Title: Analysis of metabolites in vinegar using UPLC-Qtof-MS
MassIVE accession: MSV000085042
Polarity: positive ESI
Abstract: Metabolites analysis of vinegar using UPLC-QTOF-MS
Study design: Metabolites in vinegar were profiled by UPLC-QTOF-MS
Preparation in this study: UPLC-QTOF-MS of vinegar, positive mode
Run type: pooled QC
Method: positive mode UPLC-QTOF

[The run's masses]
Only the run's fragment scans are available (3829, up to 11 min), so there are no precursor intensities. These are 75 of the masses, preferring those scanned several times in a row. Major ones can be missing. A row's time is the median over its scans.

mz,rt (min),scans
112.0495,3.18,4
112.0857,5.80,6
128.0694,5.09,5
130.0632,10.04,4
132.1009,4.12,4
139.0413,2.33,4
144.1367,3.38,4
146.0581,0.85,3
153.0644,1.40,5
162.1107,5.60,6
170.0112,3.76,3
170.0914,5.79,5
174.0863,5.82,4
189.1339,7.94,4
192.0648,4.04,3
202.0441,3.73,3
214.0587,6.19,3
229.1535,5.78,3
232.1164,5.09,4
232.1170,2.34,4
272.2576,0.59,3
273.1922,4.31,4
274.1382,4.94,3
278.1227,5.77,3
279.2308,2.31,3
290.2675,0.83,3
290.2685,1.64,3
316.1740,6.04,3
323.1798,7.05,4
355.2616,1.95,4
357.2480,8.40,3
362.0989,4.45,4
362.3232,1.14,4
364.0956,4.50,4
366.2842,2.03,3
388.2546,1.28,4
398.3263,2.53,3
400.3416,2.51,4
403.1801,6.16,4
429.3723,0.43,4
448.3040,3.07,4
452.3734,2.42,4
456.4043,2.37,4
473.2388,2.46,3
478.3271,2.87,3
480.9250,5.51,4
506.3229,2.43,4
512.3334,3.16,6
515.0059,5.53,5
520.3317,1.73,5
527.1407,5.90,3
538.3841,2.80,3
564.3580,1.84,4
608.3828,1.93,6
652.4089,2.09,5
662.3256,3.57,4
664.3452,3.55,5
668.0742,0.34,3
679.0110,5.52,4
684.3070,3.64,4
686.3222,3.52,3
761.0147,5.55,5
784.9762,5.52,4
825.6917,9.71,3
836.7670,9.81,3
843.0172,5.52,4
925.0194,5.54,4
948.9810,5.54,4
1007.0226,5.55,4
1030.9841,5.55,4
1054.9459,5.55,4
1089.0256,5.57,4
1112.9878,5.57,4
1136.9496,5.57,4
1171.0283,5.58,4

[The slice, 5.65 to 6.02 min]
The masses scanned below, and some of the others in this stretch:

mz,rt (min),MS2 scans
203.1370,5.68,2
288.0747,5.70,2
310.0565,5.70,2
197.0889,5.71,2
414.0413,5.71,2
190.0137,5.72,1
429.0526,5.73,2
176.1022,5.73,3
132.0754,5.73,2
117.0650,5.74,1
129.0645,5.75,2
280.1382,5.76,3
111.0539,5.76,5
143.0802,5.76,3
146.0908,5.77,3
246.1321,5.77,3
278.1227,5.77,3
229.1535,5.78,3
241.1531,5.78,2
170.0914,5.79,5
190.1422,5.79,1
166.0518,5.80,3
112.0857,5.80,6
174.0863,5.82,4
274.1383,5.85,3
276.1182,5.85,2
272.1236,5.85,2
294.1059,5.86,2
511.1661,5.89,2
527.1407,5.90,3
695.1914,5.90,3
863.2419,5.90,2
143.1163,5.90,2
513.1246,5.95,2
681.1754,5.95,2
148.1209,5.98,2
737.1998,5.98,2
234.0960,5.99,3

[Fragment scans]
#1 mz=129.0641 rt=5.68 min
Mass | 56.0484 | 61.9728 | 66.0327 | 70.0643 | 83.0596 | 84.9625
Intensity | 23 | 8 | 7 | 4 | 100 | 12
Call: Assigned ions: 83.0596 C4H7N2+, 66.0327 C4H4N+, 56.0484 C3H6N+. C5H9N2O2+; most likely C5H8N2O2 as [M+H]+. No structure assigned. Confidence 0.93.
Candidates for C5H8N2O2 [M+H]+, with the chance of each:
  3-methyl-4,5-dihydro-1H-pyrazole-5-carboxylic acid, CC1=NNC(C(=O)O)C1: 0.09
  2-Amino-4-cyanobutanoic acid, N#CCCC(N)C(=O)O: 0.06
  2-methyl-4,5-dihydro-1H-imidazole-5-carboxylic acid, CC1=NCC(C(=O)O)N1: 0.05
  1,4,5,6-tetrahydropyridazine-6-carboxylic acid, O=C(O)C1CCC=NN1: 0.04
  other: 0.76

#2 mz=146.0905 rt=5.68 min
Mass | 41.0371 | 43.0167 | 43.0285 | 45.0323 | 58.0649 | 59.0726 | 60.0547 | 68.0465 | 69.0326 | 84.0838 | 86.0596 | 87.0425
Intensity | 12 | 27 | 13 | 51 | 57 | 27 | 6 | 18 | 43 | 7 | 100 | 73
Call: Fragments: 86.0596 C4H8NO+, 58.0649 C3H8N+, 45.0323 C2H5O+. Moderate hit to 4-guanidinobutanoic acid, NC(N)=NCCCC(=O)O; C5H11N3O2 as [M+H]+. The formula is firmer than the structure.

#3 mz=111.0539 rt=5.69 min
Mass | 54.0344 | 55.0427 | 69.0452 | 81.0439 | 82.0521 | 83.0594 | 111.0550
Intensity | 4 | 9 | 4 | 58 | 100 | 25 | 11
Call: Assigned product ions: 83.0594 C4H7N2+, 81.0439 C4H5N2+. C5H7N2O+; most likely C5H6N2O as [M+H]+. No structure assigned. Confidence 0.99.
Candidates for C5H6N2O [M+H]+, with the chance of each:
  Imidazole-4-acetaldehyde, O=CCc1c[nH]cn1: 0.49
  other: 0.51

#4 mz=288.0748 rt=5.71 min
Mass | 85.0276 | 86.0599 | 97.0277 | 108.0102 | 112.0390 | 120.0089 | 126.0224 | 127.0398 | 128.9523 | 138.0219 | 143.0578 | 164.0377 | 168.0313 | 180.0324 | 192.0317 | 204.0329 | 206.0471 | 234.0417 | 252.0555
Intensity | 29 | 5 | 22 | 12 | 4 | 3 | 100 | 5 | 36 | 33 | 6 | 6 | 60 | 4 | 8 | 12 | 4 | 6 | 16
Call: Assigned ions: 252.0555 C8H14NO6S+, 168.0313 C4H10NO4S+, 138.0219 C3H8NO3S+, 126.0224 C2H8NO3S+, 97.0277 C5H5O2+, 85.0276 C4H5O2+. C8H18NO8S+; most likely C8H17NO8S as [M+H]+. No structure assigned. Confidence 0.96.
Candidates for C8H17NO8S [M+H]+, with the chance of each:
  O=C(CNCCS(=O)(=O)O)C(O)C(O)C(O)CO: 0.24
  O=CC(NCCS(=O)(=O)O)C(O)C(O)C(O)CO (in silico): 0.12
  other: 0.64

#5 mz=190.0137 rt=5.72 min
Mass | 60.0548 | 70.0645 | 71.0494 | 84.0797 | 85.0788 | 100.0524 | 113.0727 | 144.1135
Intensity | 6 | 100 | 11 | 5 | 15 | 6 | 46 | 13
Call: No formula scored well. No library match.

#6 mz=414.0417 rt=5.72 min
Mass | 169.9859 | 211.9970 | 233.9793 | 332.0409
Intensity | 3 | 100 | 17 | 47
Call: Precursor loses C6H12O6 to 233.9793. Ranked ion formulas (unconfirmed): C12H17NO13P+, score 0.11. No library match.

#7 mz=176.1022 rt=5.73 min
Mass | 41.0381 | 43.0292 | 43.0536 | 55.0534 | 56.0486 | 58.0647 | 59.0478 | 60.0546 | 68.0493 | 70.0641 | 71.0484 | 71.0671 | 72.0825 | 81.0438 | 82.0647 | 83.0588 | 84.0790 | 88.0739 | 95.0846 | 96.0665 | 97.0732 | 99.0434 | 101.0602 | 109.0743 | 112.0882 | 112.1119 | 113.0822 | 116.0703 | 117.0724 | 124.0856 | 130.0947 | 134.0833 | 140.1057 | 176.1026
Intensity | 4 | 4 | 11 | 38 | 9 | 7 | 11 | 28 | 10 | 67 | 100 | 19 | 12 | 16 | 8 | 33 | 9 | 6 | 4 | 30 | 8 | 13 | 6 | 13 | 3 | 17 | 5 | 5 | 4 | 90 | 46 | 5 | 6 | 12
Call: Fragments: 71.0484 C4H7O+, 70.0641 C4H8N+. C6H14N3O3+; most likely C6H13N3O3 as [M+H]+. No structure assigned. Confidence 0.98.
Candidates for C6H13N3O3 [M+H]+, with the chance of each:
  5-Guanidino-2-hydroxypentanoic acid, N=C(N)NCCCC(O)C(=O)O: 0.28
  other: 0.72

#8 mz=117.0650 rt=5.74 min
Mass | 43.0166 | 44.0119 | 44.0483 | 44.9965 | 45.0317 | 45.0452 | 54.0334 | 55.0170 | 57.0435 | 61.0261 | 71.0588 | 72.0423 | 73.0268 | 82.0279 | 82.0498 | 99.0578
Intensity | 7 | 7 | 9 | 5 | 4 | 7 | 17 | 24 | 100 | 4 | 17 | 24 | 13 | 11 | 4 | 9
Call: Assigned ions: 57.0435 C2H5N2+, 55.0170 C3H3O+. C4H9N2O2+; most likely C4H8N2O2 as [M+H]+. No structure assigned. Confidence 0.91.
Candidates for C4H8N2O2 [M+H]+, with the chance of each:
  3-(aminomethylideneamino)propanoic acid, NC=NCCC(=O)O: 0.41
  5,5-diaminooxolan-2-one, NC1(N)CCC(=O)O1: 0.04
  4,4-diaminobut-3-enoic acid, NC(N)=CCC(=O)O: 0.04
  4,6-dihydro-1H-pyrimidine-5,5-diol, OC1(O)CN=CNC1: 0.04
  other: 0.47

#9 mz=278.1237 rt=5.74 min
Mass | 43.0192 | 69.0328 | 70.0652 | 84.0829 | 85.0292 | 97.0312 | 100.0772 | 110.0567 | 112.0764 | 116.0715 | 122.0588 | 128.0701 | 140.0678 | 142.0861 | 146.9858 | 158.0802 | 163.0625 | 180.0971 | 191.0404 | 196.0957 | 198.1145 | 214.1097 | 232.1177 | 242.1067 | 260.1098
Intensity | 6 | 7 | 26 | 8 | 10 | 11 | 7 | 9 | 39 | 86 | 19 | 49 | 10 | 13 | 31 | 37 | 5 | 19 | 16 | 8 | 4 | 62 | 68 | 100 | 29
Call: Precursor loses CH2O2 to 232.1177, CH2O2 + H2O to 214.1097, C6H10O5 to 116.0715. Assigned product ions: 232.1177 C10H18NO5+, 128.0701 C6H10NO2+, 116.0715 C5H10NO2+. C11H20NO7+; most likely C11H19NO7 as [M+H]+. No structure assigned. Confidence 0.98.
Candidates for C11H19NO7 [M+H]+, with the chance of each:
  O=C(O)C1CCCN1CC1(O)OCC(O)C(O)C1O: 0.09
  N-(1-Deoxy-1-fructosyl)proline, O=C(O)C1CCCN1CC1(O)OC(CO)C(O)C1O: 0.07
  O=C(O)C1CCCN1C1C(O)OC(CO)C(O)C1O: 0.04
  O=CC(O)C(O)C(O)C(O)CN1CCCC1C(=O)O (in silico): 0.03
  other: 0.77

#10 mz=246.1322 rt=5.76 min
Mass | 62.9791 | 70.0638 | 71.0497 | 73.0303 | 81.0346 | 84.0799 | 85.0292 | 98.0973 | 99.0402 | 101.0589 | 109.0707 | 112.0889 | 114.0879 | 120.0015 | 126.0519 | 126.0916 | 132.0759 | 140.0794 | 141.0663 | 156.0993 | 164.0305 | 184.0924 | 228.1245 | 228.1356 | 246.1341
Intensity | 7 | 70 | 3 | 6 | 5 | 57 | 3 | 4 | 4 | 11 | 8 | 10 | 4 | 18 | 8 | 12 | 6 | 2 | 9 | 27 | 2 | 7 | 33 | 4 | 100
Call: Precursor loses C6H10O5 to 84.0799. Fragments: 228.1245 C11H18NO4+, 126.0916 C7H12NO+, 84.0799 C5H10N+, 70.0638 C4H8N+. Best ion formula, uncertain: C11H20NO5+. Confidence 0.59.

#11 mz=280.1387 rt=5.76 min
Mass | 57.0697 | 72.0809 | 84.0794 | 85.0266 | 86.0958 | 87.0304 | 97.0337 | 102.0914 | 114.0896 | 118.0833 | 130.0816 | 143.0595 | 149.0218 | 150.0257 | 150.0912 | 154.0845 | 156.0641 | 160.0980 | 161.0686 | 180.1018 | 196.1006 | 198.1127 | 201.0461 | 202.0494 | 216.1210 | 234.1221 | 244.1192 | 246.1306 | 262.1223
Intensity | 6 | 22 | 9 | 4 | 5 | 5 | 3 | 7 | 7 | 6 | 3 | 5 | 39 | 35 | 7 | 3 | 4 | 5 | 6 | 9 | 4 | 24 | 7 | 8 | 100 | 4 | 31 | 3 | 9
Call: Fragments: 244.1192 C11H18NO5+, 216.1210 C10H18NO4+, 198.1127 C10H16NO3+, 149.0218 C8H5O3+. C11H22NO7+; most likely C11H21NO7 as [M+H]+. No structure assigned. Confidence 0.95.

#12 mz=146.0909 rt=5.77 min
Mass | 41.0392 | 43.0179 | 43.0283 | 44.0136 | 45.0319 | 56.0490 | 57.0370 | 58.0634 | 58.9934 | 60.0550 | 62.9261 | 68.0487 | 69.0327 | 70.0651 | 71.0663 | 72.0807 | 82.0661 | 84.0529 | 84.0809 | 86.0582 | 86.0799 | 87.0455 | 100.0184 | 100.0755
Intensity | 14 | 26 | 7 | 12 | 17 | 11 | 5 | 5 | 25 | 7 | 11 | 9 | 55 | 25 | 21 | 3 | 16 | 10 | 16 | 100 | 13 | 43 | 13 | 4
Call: Peaks explained: 87.0455 C4H7O2+, 86.0582 C4H8NO+, 69.0327 C4H5O+, 44.0136 CH2NO+, 43.0179 C2H3O+, 41.0392 C3H5+. C5H11N3O2, [M+H]+: 4-guanidinobutanoic acid or an isomer (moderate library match). NC(N)=NCCCC(=O)O

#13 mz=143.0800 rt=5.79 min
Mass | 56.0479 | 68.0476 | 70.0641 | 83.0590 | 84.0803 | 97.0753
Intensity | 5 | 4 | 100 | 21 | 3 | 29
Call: Fragment formulas: 97.0753 C5H9N2+, 83.0590 C4H7N2+, 70.0641 C4H8N+, 56.0479 C3H6N+. C6H11N2O2+; most likely C6H10N2O2 as [M+H]+. No structure assigned. Confidence 0.81.
Candidates for C6H10N2O2 [M+H]+, with the chance of each:
  N=CN1CCCC1C(=O)O (in silico): 0.14
  4,5,6,7-tetrahydro-1H-1,3-diazepine-7-carboxylic acid, O=C(O)C1CCCN=CN1: 0.04
  1-methyl-5,6-dihydro-4H-pyrimidine-4-carboxylic acid, CN1C=NC(C(=O)O)CC1: 0.03
  other: 0.79

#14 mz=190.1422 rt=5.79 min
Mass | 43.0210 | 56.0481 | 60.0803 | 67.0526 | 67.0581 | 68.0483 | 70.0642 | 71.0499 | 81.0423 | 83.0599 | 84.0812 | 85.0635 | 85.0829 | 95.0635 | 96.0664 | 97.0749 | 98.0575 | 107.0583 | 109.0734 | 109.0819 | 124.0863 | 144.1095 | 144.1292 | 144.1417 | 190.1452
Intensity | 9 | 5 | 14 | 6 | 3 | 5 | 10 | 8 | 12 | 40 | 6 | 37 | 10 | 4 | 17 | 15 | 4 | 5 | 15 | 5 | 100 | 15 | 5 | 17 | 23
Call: Best ion formula, uncertain: C9H20NO3+. The call may need more than this one scan. Confidence 0.64.
Candidates for C9H19NO3 [M+H]+, with the chance of each:
  2-hydroxy-6-(trimethylazaniumyl)hexanoate, C[N+](C)(C)CCCCC(O)C(=O)[O-]: 0.12
  other: 0.88

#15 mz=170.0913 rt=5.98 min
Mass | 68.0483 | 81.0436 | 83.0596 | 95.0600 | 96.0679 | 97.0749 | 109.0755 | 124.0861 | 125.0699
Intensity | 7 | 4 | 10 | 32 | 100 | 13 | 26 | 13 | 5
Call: Neutral losses: C2H5NO2 (glycine) to 95.0600. [M+H]+, C7H11N3O2, Cn1cncc1CC(N)C(=O)O, 3-methylhistidine [level 2] Ambiguous: 1-Methyl-L-histidine (Cn1cnc(CC(N)C(=O)O)c1) fits too.

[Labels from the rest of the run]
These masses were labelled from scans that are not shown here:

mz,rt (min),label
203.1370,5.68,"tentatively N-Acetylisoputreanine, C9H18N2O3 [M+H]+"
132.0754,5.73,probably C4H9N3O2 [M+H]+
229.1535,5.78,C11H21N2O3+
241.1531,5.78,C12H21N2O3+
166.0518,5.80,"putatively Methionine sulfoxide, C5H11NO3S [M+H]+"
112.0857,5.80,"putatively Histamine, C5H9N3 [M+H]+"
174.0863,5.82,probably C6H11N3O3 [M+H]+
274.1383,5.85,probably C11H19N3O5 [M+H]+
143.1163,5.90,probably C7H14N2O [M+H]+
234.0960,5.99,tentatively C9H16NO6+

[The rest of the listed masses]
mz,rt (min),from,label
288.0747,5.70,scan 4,probably C8H17NO8S [M+H]+
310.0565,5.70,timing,probably [M+Na]+ of the molecule that gives 288.0747 (C8H17NO8S)
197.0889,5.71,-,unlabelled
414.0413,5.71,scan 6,unlabelled
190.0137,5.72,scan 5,unlabelled
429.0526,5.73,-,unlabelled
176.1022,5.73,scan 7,probably C6H13N3O3 [M+H]+
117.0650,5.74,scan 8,probably C4H8N2O2 [M+H]+
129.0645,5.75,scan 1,probably C5H8N2O2 [M+H]+
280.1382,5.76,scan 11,probably C11H21NO7 [M+H]+
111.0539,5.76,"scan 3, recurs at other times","probably C5H6N2O [M+H]+ (perhaps background, or a peak's tail)"
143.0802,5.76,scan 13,probably C6H10N2O2 [M+H]+
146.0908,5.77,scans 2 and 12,"tentatively 4-guanidinobutanoic acid or an isomer, C5H11N3O2 [M+H]+"
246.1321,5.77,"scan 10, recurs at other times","tentatively C11H20NO5+ (perhaps background, or a peak's tail)"
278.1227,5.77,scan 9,probably C11H19NO7 [M+H]+
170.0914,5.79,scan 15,"putatively 3-methylhistidine or an isomer, C7H11N3O2 [M+H]+"
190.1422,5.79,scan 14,tentatively C9H20NO3+
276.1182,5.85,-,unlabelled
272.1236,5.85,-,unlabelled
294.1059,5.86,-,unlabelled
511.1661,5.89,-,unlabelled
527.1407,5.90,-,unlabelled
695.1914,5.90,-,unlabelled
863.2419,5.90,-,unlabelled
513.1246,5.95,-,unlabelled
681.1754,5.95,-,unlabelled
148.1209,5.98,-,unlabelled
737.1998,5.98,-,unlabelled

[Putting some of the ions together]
- At 5.70 min, 2 masses probably come from one molecule, C8H17NO8S: 288.0747 [M+H]+ and 310.0565 [M+Na]+.